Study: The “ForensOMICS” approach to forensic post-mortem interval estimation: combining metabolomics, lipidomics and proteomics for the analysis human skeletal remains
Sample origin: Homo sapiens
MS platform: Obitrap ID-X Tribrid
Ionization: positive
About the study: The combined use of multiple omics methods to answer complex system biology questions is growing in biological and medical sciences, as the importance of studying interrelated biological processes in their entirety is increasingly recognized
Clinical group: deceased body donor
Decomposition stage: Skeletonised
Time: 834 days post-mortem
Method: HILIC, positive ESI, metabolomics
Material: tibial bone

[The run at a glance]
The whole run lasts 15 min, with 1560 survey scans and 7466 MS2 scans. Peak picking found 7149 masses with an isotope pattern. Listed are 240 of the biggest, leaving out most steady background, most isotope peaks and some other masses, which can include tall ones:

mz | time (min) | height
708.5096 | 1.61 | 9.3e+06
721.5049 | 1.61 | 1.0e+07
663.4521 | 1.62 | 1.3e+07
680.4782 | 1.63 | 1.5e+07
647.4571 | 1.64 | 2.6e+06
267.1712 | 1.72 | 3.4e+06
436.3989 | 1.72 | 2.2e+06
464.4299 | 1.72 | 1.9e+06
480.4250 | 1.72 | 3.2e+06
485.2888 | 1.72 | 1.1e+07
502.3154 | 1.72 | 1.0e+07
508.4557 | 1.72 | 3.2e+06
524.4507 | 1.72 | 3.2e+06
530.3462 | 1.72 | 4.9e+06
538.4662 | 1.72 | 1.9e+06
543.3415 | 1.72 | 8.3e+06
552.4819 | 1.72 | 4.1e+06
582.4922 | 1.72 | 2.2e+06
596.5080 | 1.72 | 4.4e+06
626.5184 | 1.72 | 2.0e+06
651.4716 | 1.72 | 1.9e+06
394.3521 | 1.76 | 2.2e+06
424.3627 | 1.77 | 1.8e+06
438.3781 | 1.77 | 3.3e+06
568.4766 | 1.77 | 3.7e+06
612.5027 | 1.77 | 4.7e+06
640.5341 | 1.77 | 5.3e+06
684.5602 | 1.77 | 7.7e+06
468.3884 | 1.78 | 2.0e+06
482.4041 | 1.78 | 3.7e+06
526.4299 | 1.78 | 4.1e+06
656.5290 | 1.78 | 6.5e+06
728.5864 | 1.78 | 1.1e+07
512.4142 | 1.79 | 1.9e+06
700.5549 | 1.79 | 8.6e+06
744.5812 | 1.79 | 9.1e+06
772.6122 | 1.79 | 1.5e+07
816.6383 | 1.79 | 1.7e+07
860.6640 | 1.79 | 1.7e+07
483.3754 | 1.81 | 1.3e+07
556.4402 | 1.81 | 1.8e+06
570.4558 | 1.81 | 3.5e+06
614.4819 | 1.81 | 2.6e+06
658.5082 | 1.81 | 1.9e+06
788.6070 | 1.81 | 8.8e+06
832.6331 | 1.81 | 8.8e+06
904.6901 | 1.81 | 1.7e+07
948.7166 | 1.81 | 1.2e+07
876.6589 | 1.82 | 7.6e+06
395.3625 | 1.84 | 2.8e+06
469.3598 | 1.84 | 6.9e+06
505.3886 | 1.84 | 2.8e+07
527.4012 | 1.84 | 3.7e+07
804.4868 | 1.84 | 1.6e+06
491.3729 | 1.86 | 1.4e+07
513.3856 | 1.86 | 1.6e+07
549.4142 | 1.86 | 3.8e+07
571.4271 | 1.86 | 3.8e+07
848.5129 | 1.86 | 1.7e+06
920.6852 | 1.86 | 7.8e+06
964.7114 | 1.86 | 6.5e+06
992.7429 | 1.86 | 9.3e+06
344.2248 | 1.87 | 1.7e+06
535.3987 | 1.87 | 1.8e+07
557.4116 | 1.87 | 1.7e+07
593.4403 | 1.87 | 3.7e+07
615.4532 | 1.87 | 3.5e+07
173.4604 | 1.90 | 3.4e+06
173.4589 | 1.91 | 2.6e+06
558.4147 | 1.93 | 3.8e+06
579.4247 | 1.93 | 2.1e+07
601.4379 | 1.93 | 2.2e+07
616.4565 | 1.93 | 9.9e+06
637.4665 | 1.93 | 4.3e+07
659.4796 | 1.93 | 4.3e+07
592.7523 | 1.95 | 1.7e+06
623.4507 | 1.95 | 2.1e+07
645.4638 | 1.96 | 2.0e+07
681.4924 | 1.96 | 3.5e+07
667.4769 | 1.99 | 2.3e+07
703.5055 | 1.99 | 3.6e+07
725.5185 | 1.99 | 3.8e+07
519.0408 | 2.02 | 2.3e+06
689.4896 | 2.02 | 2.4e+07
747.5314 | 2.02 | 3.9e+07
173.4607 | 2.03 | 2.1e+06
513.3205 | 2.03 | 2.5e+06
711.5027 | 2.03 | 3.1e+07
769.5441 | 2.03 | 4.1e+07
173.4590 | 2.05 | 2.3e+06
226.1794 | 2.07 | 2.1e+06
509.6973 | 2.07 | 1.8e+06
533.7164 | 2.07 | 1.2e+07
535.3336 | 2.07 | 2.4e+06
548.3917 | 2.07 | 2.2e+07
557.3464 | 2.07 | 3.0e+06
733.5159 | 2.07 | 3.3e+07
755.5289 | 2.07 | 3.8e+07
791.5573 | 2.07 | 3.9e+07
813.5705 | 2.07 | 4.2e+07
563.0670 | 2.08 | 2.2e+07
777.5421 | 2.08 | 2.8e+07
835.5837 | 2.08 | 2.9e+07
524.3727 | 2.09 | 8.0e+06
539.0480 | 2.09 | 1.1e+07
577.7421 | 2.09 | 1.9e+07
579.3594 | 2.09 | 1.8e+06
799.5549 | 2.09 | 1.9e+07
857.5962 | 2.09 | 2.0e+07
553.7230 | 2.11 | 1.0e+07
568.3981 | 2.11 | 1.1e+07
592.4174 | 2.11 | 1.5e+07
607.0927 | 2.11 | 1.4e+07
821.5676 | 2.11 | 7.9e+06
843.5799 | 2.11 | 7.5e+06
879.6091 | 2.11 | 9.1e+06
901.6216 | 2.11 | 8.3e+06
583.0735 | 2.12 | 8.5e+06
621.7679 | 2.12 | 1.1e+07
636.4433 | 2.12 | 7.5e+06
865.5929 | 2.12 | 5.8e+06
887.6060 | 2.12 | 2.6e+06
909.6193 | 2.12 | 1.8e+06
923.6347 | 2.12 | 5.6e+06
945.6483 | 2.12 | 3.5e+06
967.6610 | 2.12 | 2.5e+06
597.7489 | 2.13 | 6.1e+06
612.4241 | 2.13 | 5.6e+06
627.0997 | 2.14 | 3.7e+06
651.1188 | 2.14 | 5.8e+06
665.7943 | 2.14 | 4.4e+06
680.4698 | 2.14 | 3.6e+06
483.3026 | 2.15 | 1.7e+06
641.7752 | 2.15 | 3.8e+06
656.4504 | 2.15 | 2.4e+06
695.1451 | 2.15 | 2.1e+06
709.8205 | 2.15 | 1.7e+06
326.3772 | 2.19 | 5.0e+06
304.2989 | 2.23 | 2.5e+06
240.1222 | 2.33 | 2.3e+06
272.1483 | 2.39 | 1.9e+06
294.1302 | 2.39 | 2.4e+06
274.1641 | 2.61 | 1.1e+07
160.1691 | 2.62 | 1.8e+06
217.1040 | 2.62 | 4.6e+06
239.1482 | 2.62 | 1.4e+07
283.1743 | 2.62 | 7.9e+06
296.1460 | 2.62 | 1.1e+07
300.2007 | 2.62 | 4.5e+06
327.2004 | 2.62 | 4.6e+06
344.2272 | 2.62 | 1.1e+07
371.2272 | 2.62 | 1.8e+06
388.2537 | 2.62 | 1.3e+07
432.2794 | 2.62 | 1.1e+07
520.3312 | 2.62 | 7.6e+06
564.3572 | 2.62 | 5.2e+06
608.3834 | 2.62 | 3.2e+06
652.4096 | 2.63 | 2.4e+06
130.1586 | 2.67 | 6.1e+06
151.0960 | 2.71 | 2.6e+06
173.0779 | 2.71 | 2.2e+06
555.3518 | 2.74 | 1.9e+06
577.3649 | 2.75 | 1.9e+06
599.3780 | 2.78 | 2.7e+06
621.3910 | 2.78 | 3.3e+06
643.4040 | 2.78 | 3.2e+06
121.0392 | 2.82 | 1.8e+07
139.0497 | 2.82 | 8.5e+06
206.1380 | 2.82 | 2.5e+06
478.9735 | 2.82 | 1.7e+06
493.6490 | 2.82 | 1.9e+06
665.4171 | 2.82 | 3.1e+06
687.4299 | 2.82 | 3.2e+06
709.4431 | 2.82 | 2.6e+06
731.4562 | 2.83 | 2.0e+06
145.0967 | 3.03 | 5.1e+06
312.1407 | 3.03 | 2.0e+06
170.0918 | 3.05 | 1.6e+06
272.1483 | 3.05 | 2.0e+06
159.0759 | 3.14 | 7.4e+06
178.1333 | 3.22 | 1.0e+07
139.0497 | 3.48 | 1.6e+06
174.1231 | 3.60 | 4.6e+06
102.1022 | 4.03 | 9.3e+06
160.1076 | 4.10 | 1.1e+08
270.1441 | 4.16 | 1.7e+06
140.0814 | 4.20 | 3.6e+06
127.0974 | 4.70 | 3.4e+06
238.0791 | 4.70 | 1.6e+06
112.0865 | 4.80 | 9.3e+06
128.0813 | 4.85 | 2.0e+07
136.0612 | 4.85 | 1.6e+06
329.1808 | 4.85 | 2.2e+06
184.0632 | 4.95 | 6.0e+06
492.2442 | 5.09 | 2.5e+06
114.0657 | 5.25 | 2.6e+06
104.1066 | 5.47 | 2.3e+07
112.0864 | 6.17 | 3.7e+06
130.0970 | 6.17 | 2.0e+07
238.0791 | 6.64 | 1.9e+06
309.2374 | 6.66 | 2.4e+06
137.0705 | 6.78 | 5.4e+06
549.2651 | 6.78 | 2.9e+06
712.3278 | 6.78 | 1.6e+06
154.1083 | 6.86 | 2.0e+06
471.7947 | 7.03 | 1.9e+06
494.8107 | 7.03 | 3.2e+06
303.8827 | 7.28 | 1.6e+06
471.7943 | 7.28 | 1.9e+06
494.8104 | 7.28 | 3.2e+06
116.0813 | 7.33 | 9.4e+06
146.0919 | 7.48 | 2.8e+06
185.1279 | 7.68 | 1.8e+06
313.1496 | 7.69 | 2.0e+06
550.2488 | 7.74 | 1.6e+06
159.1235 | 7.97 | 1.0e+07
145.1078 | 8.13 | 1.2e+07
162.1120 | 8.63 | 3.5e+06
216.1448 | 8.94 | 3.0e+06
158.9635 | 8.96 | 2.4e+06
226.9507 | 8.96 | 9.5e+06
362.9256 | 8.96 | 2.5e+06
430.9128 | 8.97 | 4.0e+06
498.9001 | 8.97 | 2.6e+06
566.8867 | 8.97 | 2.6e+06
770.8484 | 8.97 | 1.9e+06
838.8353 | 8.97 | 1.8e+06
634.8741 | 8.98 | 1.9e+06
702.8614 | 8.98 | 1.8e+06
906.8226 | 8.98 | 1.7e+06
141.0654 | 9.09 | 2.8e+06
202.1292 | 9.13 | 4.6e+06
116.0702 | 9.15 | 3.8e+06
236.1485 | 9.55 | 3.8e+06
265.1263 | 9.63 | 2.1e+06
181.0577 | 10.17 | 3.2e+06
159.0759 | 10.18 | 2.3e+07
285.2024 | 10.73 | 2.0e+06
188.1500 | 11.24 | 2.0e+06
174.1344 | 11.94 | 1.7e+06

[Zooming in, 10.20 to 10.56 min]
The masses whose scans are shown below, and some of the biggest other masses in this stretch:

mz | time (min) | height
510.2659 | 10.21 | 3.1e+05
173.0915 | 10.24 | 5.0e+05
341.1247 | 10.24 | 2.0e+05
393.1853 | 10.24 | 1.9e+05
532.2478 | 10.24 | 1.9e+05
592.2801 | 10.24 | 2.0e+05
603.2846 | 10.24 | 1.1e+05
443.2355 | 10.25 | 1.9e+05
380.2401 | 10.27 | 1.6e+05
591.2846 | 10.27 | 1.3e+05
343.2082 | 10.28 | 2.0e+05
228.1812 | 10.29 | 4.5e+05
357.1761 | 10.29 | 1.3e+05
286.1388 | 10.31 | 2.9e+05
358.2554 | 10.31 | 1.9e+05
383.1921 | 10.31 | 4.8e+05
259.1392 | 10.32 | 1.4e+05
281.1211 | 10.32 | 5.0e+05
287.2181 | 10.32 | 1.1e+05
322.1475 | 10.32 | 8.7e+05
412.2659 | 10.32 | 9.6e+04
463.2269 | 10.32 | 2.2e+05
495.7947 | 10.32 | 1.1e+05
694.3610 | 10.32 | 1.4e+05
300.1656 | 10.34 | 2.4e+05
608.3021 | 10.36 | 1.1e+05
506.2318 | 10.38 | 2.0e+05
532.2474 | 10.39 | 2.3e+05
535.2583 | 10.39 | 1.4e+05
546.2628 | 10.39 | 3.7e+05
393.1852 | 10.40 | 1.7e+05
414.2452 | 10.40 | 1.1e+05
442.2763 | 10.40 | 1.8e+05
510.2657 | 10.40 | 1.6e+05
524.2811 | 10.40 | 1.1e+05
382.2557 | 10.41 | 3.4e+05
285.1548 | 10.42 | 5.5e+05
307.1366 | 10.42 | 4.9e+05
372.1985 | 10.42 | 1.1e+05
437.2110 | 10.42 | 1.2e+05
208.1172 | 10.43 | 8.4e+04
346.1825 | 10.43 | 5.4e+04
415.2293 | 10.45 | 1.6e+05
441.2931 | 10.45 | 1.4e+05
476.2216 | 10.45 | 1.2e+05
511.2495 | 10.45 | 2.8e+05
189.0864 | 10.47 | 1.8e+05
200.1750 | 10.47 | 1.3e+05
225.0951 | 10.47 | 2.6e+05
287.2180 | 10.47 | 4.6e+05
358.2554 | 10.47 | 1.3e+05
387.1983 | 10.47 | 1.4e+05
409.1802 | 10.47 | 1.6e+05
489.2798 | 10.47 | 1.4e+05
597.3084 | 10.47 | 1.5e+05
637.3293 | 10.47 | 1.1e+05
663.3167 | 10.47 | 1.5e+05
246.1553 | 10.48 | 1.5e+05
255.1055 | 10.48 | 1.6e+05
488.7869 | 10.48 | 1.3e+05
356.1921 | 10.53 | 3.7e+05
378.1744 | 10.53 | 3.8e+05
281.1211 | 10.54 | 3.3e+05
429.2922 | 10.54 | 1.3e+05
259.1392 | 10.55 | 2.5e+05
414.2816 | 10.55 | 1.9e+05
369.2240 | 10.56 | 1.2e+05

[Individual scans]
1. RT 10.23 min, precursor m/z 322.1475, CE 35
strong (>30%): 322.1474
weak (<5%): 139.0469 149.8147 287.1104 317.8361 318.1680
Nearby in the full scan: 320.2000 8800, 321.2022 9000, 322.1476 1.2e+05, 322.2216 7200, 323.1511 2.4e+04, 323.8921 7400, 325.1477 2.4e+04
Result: Tentative composition C12H21N5NaO4+. This ion alone may not settle the call.

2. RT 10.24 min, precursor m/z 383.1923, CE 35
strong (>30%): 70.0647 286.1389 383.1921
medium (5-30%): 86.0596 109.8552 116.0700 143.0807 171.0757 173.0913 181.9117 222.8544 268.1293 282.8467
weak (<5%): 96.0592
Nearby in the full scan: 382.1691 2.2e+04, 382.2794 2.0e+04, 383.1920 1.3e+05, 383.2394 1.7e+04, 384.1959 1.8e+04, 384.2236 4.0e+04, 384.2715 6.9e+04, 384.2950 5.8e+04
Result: Ion C17H27N4O6+, likely [M+H]+ of C17H26N4O6; structure open.
Peaks: m/z 383.1921 C17H27N4O6+ (precursor); m/z 286.1389 C12H20N3O5+ (C5H7NO lost); m/z 268.1293 C14H20O5+•; m/z 173.0913 C7H13N2O3+; m/z 171.0757 C7H11N2O3+; m/z 143.0807 C6H11N2O2+; m/z 116.0700 C5H10NO2+; m/z 86.0596 C4H8NO+; m/z 70.0647 C4H8N+
Chance of each structure for C17H26N4O6 [M+H]+: O=C(O)C1CCCN1C(=O)CNC(=O)C1CC(O)CN1C(=O)C1CCCN1 (in silico), p=20%; none of these, p=80%

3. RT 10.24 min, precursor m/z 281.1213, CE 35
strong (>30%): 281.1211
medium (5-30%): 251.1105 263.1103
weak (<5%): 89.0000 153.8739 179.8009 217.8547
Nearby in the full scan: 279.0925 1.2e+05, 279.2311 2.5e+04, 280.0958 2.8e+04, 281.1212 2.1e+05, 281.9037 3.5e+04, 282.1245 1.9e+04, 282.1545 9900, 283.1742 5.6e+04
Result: Tentative composition C10H18N4NaO4+. This scan alone may not settle the call.
Peaks: m/z 281.1211 C10H18N4NaO4+ (precursor); m/z 263.1103 C10H16N4NaO3+ (H2O lost); m/z 251.1105 C9H16N4NaO3+ (CH2O lost); m/z 89.0000 C4H2NaO+

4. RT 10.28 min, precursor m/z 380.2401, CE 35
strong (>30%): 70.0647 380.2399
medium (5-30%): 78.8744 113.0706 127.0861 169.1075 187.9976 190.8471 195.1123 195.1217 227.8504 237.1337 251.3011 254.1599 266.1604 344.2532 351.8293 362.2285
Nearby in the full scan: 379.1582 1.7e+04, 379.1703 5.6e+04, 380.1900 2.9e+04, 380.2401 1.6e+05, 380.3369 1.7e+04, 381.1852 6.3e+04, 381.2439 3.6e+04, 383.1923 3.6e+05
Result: Precursor loses H2O to 362.2285.

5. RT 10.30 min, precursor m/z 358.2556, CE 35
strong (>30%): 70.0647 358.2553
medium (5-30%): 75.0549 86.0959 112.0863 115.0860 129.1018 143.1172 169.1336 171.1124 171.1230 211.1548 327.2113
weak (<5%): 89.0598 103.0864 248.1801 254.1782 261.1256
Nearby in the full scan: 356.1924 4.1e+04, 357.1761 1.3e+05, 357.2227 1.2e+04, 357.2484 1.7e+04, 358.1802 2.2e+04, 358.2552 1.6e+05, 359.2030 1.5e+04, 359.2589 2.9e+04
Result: No confident match or formula.

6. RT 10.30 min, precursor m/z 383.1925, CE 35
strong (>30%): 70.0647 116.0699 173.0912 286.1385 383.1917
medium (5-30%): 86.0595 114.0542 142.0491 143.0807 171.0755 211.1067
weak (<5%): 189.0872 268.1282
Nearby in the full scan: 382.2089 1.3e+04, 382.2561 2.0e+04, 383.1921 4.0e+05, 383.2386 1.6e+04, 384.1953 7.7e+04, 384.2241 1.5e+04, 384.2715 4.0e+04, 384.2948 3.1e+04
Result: Ion C17H27N4O6+, likely [M+H]+ of C17H26N4O6; structure open.
Peaks: m/z 383.1917 C17H27N4O6+ (precursor); m/z 286.1385 C12H20N3O5+ (C5H7NO lost); m/z 268.1282 C12H18N3O4+; m/z 211.1067 C10H15N2O3+; m/z 173.0912 C7H13N2O3+; m/z 171.0755 C7H11N2O3+; m/z 143.0807 C6H11N2O2+; m/z 142.0491 C6H8NO3+; m/z 116.0699 C5H10NO2+; m/z 114.0542 C5H8NO2+; m/z 86.0595 C4H8NO+; m/z 70.0647 C4H8N+
Chance of each structure for C17H26N4O6 [M+H]+: O=C(O)C1CCCN1C(=O)CNC(=O)C1CC(O)CN1C(=O)C1CCCN1 (in silico), p=20%; none of these, p=80%

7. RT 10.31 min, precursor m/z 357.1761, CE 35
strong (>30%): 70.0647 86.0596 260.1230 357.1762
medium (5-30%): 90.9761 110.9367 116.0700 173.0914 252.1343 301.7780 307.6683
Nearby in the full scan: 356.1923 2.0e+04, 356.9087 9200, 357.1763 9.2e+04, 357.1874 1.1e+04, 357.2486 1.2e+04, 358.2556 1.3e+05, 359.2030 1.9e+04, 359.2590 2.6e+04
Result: Ion C15H25N4O6+, likely [M+H]+ of C15H24N4O6; structure open.
Peaks: m/z 357.1762 C15H25N4O6+ (precursor); m/z 260.1230 C10H18N3O5+ (C5H7NO lost); m/z 173.0914 C7H13N2O3+; m/z 116.0700 C5H10NO2+; m/z 86.0596 C4H8NO+; m/z 70.0647 C4H8N+
Chance of each structure for C15H24N4O6 [M+H]+: O=C(NC(CO)C(=O)NCC(=O)N1CCCC1C(=O)O)C1CCCN1 (in silico), p=10%; CC(NC(=O)C1CC(O)CN1)C(=O)NCC(=O)N1CCCC1C(=O)O, p=6%; none of these, p=84%

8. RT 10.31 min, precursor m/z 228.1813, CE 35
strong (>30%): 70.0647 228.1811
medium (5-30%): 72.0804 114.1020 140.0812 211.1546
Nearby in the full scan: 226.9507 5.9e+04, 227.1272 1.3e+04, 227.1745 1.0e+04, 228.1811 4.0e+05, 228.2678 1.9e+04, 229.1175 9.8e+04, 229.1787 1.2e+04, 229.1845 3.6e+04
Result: Ion C10H22N5O+, likely [M+H]+ of C10H21N5O; structure open. Likely class: Carboxylic acids and derivatives.
Peaks: m/z 228.1811 C10H22N5O+ (precursor); m/z 211.1546 C10H19N4O+ (NH3 lost); m/z 140.0812 C6H10N3O+ (C4H12N2 lost); m/z 114.1020 C5H12N3+; m/z 72.0804 C4H10N+; m/z 70.0647 C4H8N+
Chance of each structure for C10H21N5O [M+H]+: N=C(N)NCCCCNC(=O)C1CCCN1 (in silico), p=16%; none of these, p=84%

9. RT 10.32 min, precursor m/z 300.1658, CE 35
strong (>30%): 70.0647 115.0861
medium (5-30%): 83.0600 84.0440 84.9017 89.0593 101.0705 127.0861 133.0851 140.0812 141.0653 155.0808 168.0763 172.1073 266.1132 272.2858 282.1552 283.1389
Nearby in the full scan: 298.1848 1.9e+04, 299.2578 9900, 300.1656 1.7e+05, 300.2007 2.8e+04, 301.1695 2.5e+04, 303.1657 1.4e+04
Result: Ion C12H22N5O4+, likely [M+H]+ of C12H21N5O4; structure open.
Peaks: m/z 283.1389 C12H19N4O4+ (NH3 lost); m/z 282.1552 C12H20N5O3+ (H2O lost); m/z 172.1073 C7H14N3O2+; m/z 168.0763 C7H10N3O2+; m/z 155.0808 C7H11N2O2+; m/z 141.0653 C6H9N2O2+; m/z 140.0812 C6H10N3O+; m/z 133.0851 C6H13O3+; m/z 127.0861 C6H11N2O+; m/z 115.0861 C5H11N2O+; m/z 101.0705 C4H9N2O+; m/z 89.0593 C4H9O2+; m/z 84.0440 C4H6NO+; m/z 83.0600 C4H7N2+; m/z 70.0647 C4H8N+
Chance of each structure for C12H21N5O4 [M+H]+: NC(=O)CCC(N)C(=O)NCC(=O)N1CCCC1C(N)=O (in silico), p=14%; NCC(=O)NC(CCC(N)=O)C(=O)N1CCCC1C(N)=O (in silico), p=3%; none of these, p=83%

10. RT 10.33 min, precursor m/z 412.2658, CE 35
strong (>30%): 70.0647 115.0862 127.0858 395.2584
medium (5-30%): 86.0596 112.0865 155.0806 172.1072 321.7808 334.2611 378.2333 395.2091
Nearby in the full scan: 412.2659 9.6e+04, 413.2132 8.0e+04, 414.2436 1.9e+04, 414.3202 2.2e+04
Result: Tentative composition C20H39NNaO6+. This scan alone may not settle the call. Some main peaks are unassigned, so the spectrum may be mixed.

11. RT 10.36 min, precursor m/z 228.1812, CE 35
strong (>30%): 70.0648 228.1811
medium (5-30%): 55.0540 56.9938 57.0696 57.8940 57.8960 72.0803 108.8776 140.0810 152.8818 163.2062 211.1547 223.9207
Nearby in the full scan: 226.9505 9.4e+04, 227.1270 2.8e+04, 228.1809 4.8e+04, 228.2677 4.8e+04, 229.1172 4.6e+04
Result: Ion C10H22N5O+, likely [M+H]+ of C10H21N5O; structure open. Likely class: Carboxylic acids and derivatives.
Peaks: m/z 228.1811 C10H22N5O+ (precursor); m/z 211.1547 C10H19N4O+ (NH3 lost); m/z 140.0810 C6H10N3O+ (C4H12N2 lost); m/z 72.0803 C4H10N+; m/z 70.0648 C4H8N+; m/z 57.0696 C4H9+; m/z 55.0540 C4H7+
Chance of each structure for C10H21N5O [M+H]+: N=C(N)NCCCCNC(=O)C1CCCN1 (in silico), p=16%; none of these, p=84%

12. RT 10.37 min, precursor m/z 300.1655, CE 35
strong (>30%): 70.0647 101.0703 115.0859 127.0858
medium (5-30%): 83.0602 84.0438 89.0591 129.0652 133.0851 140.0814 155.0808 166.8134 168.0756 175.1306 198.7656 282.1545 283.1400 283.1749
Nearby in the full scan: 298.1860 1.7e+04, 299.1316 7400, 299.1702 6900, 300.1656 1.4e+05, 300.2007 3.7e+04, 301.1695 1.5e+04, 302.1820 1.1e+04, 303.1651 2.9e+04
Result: Ion C12H22N5O4+, likely [M+H]+ of C12H21N5O4; structure open.
Peaks: m/z 282.1545 C12H20N5O3+ (H2O lost); m/z 168.0756 C7H10N3O2+; m/z 155.0808 C7H11N2O2+; m/z 140.0814 C6H10N3O+; m/z 133.0851 C6H13O3+; m/z 129.0652 C5H9N2O2+; m/z 127.0858 C6H11N2O+; m/z 115.0859 C5H11N2O+; m/z 101.0703 C4H9N2O+; m/z 89.0591 C4H9O2+; m/z 84.0438 C4H6NO+; m/z 83.0602 C4H7N2+; m/z 70.0647 C4H8N+
Chance of each structure for C12H21N5O4 [M+H]+: NC(=O)CCC(N)C(=O)NCC(=O)N1CCCC1C(N)=O (in silico), p=14%; NCC(=O)NC(CCC(N)=O)C(=O)N1CCCC1C(N)=O (in silico), p=3%; none of these, p=83%

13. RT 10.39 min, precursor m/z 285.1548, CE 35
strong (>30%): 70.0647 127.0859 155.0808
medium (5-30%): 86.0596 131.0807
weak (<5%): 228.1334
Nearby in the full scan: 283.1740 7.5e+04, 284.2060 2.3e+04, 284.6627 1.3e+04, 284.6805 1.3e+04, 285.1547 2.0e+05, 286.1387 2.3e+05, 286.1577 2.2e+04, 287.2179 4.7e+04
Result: Ion formula C12H21N4O4+; adduct and structure open. Likely class: Carboxylic acids and derivatives. Possibly formed in the source.
Peaks: m/z 228.1334 C10H18N3O3+ (C2H3NO lost); m/z 155.0808 C7H11N2O2+; m/z 131.0807 C5H11N2O2+; m/z 127.0859 C6H11N2O+; m/z 86.0596 C4H8NO+; m/z 70.0647 C4H8N+

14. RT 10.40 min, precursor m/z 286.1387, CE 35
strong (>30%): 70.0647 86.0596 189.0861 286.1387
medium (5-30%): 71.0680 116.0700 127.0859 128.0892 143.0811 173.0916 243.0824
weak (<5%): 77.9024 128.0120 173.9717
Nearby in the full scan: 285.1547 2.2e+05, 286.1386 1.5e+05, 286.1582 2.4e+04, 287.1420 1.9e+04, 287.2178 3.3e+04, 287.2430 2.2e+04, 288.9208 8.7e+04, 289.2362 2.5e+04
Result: Ion formula C12H20N3O5+; adduct and structure open. Likely class: Carboxylic acids and derivatives.
Peaks: m/z 286.1387 C12H20N3O5+ (precursor); m/z 189.0861 C7H13N2O4+ (C5H7NO lost); m/z 173.0916 C7H13N2O3+; m/z 143.0811 C6H11N2O2+; m/z 127.0859 C6H11N2O+; m/z 116.0700 C5H10NO2+; m/z 86.0596 C4H8NO+; m/z 70.0647 C4H8N+

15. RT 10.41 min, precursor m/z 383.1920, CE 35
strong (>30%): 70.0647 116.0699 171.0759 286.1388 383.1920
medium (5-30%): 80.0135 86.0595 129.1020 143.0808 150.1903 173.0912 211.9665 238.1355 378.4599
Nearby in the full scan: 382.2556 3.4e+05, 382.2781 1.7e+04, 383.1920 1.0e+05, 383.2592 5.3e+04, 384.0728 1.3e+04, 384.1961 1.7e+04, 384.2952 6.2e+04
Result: Ion C17H27N4O6+, likely [M+H]+ of C17H26N4O6; structure open.
Peaks: m/z 383.1920 C17H27N4O6+ (precursor); m/z 286.1388 C12H20N3O5+ (C5H7NO lost); m/z 173.0912 C7H13N2O3+; m/z 171.0759 C7H11N2O3+; m/z 143.0808 C6H11N2O2+; m/z 129.1020 C6H13N2O+; m/z 116.0699 C5H10NO2+; m/z 86.0595 C4H8NO+; m/z 80.0135 C4H2NO+; m/z 70.0647 C4H8N+
Chance of each structure for C17H26N4O6 [M+H]+: O=C(O)C1CCCN1C(=O)CNC(=O)C1CC(O)CN1C(=O)C1CCCN1 (in silico), p=20%; none of these, p=80%

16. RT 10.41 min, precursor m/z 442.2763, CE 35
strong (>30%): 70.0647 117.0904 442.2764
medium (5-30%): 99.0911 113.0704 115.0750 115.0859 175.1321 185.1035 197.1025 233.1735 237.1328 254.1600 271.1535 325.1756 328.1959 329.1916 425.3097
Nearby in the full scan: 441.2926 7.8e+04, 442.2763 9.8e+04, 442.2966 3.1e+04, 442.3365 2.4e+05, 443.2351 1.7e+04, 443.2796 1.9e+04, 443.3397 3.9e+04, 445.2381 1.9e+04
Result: Unknown. The spectrum may be mixed.

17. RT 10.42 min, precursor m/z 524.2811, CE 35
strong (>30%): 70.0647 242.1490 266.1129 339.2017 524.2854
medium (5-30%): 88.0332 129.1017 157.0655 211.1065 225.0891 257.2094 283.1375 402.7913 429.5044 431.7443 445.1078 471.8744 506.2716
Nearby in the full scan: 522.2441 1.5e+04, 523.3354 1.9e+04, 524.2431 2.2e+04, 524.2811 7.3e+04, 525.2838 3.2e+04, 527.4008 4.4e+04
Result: Unassigned.

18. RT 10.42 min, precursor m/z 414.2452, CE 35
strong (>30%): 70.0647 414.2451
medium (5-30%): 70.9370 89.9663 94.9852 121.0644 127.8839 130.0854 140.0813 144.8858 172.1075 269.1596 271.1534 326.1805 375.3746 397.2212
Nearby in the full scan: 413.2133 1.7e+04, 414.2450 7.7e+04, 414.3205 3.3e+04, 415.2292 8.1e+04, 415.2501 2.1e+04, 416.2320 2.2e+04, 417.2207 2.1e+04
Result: No annotation.

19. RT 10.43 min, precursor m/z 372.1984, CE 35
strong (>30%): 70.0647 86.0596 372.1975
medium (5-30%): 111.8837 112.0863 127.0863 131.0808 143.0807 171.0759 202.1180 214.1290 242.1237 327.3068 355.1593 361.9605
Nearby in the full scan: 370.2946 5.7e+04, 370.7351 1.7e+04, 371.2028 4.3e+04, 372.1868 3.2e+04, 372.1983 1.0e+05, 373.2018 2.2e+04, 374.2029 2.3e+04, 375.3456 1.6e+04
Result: Unknown.

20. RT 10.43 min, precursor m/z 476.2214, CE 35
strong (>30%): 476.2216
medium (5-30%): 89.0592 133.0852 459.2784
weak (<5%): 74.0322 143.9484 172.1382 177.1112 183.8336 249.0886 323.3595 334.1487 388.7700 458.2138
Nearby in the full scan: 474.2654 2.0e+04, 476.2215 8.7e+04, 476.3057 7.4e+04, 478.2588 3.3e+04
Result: Not annotated.

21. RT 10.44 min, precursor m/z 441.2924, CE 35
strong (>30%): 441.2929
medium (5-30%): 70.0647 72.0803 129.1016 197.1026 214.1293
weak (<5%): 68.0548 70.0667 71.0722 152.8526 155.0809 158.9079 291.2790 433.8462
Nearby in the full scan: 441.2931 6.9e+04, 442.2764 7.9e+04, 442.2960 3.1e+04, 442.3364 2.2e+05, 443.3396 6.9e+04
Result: Not annotated.

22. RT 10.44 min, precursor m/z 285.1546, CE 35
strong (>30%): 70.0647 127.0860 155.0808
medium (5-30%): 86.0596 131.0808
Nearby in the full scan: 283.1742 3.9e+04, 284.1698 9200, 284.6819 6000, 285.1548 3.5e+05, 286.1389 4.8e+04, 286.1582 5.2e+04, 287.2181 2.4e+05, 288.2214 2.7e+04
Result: Ion formula C12H21N4O4+; adduct and structure open. Likely class: Carboxylic acids and derivatives. Possibly formed in the source.
Peaks: m/z 155.0808 C7H11N2O2+; m/z 131.0808 C5H11N2O2+; m/z 127.0860 C6H11N2O+; m/z 86.0596 C4H8NO+; m/z 70.0647 C4H8N+

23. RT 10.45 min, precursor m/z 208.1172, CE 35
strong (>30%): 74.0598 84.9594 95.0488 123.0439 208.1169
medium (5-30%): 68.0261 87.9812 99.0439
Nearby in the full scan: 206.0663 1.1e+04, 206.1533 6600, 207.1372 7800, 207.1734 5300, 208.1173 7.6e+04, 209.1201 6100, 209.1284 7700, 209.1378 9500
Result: Ion formula C8H18NO5+; adduct and structure open.
Peaks: m/z 208.1169 C8H18NO5+ (precursor); m/z 123.0439 C7H7O2+; m/z 99.0439 C5H7O2+; m/z 95.0488 C6H7O+; m/z 74.0598 C3H8NO+

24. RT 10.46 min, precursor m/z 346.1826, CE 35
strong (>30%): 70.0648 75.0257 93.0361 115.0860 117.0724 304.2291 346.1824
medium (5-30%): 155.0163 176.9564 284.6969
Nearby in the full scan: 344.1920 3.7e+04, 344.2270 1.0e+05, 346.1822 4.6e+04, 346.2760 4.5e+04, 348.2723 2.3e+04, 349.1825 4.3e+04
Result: No annotation.

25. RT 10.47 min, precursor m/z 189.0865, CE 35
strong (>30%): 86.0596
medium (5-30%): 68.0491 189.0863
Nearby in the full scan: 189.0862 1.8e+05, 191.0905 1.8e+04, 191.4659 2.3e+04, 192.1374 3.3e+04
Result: Ion C7H13N2O4+, likely [M+H]+ of C7H12N2O4; structure open. Likely class: Carboxylic acids and derivatives.
Peaks: m/z 189.0863 C7H13N2O4+ (precursor); m/z 86.0596 C4H8NO+; m/z 68.0491 C4H6N+
Chance of each structure for C7H12N2O4 [M+H]+: O=C(O)CNC(=O)C1CC(O)CN1, p=46%; none of these, p=54%

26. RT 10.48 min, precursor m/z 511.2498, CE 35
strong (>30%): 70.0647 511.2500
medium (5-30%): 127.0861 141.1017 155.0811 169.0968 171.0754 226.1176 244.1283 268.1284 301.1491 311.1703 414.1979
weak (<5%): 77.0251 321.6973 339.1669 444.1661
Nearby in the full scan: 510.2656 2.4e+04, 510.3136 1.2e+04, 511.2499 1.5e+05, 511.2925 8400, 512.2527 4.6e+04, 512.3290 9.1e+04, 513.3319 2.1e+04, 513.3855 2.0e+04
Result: Ion C22H35N6O8+, likely [M+H]+ of C22H34N6O8; structure open.
Peaks: m/z 511.2500 C22H35N6O8+ (precursor); m/z 339.1669 C17H25NO6+•; m/z 311.1703 C14H23N4O4+; m/z 301.1491 C12H21N4O5+; m/z 268.1284 C12H18N3O4+; m/z 244.1283 C10H18N3O4+; m/z 226.1176 C10H16N3O3+; m/z 171.0754 C7H11N2O3+; m/z 169.0968 C8H13N2O2+; m/z 155.0811 C7H11N2O2+; m/z 141.1017 C7H13N2O+; m/z 127.0861 C6H11N2O+; m/z 77.0251 C5H3N+•; m/z 70.0647 C4H8N+
Chance of each structure for C22H34N6O8 [M+H]+: CC(NC(=O)C1CCCN1C(=O)CNC(=O)C1CC(O)CN1C(=O)C1CCCN1)C(=O)NCC(=O)O (in silico), p=16%; none of these, p=84%

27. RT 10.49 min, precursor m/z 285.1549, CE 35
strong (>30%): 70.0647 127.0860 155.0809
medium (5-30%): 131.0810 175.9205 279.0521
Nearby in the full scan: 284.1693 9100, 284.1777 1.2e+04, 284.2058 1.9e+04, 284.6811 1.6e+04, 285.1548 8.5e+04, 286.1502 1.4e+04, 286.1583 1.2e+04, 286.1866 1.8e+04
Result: Ion C12H21N4O4+, likely [M+H]+ of C12H20N4O4; structure open. Likely class: Carboxylic acids and derivatives.
Peaks: m/z 155.0809 C7H11N2O2+; m/z 131.0810 C5H11N2O2+; m/z 127.0860 C6H11N2O+; m/z 70.0647 C4H8N+
Chance of each structure for C12H20N4O4 [M+H]+: NCC(=O)N1CCCC1C(=O)N1CC(O)CC1C(N)=O (in silico), p=14%; none of these, p=86%

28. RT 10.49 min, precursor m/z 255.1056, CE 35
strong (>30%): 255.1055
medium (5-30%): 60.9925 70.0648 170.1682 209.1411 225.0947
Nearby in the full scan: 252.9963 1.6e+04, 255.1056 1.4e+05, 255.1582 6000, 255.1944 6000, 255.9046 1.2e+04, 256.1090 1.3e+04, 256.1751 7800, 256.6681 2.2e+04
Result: Tentative composition C8H16N4NaO4+.
Peaks: m/z 255.1055 C8H16N4NaO4+ (precursor); m/z 225.0947 C7H14N4NaO3+ (CH2O lost); m/z 70.0648 C4H8N+; m/z 60.9925 CHO3+

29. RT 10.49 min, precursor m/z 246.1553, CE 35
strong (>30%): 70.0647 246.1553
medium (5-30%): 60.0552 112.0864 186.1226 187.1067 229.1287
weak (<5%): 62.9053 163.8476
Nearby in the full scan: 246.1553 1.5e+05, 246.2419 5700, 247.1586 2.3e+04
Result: Ion C9H20N5O3+, likely [M+H]+ of C9H19N5O3; structure open. Likely class: Carboxylic acids and derivatives.
Peaks: m/z 246.1553 C9H20N5O3+ (precursor); m/z 229.1287 C9H17N4O3+ (NH3 lost); m/z 187.1067 C8H15N2O3+ (CH5N3 lost); m/z 186.1226 C8H16N3O2+ (CH4N2O lost); m/z 112.0864 C5H10N3+; m/z 70.0647 C4H8N+
Chance of each structure for C9H19N5O3 [M+H]+: Arginylalanine, CC(NC(=O)C(N)CCCNC(=N)N)C(=O)O, p=10%; none of these, p=90%

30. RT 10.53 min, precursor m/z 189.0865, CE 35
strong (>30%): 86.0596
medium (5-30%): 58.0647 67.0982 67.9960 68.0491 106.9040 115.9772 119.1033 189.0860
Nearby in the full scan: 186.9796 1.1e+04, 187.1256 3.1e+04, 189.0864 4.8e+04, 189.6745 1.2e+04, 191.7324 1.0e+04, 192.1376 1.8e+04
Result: Ion C7H13N2O4+, likely [M+H]+ of C7H12N2O4; structure open. Likely class: Carboxylic acids and derivatives.
Peaks: m/z 189.0860 C7H13N2O4+ (precursor); m/z 86.0596 C4H8NO+; m/z 68.0491 C4H6N+; m/z 58.0647 C3H8N+
Chance of each structure for C7H12N2O4 [M+H]+: O=C(O)CNC(=O)C1CC(O)CN1, p=46%; none of these, p=54%

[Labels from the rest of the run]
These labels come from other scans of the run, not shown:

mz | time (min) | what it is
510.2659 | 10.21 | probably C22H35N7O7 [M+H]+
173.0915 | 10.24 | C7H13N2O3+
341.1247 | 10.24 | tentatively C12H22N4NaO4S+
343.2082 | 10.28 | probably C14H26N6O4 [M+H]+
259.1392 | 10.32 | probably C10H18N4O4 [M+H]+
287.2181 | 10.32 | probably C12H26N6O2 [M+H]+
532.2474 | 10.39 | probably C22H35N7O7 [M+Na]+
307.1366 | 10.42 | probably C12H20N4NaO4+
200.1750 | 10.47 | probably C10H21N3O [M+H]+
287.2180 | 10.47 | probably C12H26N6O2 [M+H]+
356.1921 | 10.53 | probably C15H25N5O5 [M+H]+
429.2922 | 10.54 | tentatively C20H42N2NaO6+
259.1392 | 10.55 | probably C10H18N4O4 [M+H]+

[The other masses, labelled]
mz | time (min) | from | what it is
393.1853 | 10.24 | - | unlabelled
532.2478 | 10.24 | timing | probably [M+Na]+ of the molecule that gives 510.2659 (C22H35N7O7)
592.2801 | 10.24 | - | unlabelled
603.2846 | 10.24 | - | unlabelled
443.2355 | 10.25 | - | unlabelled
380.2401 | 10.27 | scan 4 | unlabelled
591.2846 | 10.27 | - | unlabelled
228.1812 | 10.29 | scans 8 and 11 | probably C10H21N5O [M+H]+
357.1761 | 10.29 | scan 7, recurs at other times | probably C15H24N4O6 [M+H]+ (perhaps background, or a peak's tail)
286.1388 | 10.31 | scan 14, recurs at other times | C12H20N3O5+ (perhaps background, or a peak's tail)
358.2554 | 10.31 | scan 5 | unlabelled
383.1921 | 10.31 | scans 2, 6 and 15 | probably C17H26N4O6 [M+H]+
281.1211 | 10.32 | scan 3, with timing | probably [M+Na]+ of the molecule that gives 259.1392 (C10H18N4O4)
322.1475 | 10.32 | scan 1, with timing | probably [M+Na]+ of the molecule that gives 300.1656 (C12H21N5O4)
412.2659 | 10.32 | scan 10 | tentatively C20H39NNaO6+ (the spectrum may be mixed)
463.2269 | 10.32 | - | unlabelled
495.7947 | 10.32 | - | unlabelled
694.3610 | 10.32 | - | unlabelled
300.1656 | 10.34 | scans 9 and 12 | probably C12H21N5O4 [M+H]+
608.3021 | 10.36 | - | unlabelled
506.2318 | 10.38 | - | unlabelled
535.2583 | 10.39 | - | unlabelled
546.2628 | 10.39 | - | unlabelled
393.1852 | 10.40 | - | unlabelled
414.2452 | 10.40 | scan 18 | unlabelled
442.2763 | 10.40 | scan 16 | unlabelled
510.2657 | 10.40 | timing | probably [M+H]+ of the molecule that gives 532.2474 (C22H35N7O7)
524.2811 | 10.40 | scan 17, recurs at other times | unlabelled (perhaps background, or a peak's tail)
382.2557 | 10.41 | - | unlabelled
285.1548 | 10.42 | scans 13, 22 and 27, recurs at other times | probably C12H20N4O4 [M+H]+ (perhaps background, or a peak's tail)
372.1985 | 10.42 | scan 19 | unlabelled
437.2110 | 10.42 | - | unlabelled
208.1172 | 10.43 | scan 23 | C8H18NO5+
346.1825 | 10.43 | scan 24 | unlabelled
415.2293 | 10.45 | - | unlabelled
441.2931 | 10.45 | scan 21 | unlabelled
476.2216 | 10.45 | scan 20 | unlabelled
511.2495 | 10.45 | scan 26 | probably C22H34N6O8 [M+H]+
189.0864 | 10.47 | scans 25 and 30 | probably C7H12N2O4 [M+H]+
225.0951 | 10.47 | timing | probably an in-source fragment of the molecule that gives 255.1055 (tentatively C8H16N4NaO4+)
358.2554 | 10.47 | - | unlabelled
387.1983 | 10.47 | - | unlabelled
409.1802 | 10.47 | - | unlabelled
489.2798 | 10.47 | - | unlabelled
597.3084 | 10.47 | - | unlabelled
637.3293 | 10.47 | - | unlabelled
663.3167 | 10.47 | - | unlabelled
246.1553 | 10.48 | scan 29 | probably C9H19N5O3 [M+H]+
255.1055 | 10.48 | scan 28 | tentatively C8H16N4NaO4+
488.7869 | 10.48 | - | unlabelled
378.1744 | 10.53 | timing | probably [M+Na]+ of the molecule that gives 356.1921 (C15H25N5O5)
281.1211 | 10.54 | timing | probably [M+Na]+ of the molecule that gives 259.1392 (C10H18N4O4)
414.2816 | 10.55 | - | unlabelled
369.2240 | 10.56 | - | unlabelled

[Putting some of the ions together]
- At 10.21 min, 2 masses probably come from one molecule, C22H35N7O7: 510.2659 [M+H]+ and 532.2478 [M+Na]+.
- At 10.32 min, 2 masses probably come from one molecule, C10H18N4O4: 259.1392 [M+H]+ and 281.1211 [M+Na]+.
- At 10.34 min, 2 masses probably come from one molecule, C12H21N5O4: 300.1656 [M+H]+ and 322.1475 [M+Na]+.
- At 10.39 min, 2 masses probably come from one molecule, C22H35N7O7: 532.2474 [M+Na]+ and 510.2657 [M+H]+.
- At 10.53 min, 2 masses probably come from one molecule, C15H25N5O5: 356.1921 [M+H]+ and 378.1744 [M+Na]+.
- At 10.55 min, 2 masses probably come from one molecule, C10H18N4O4: 259.1392 [M+H]+ and 281.1211 [M+Na]+.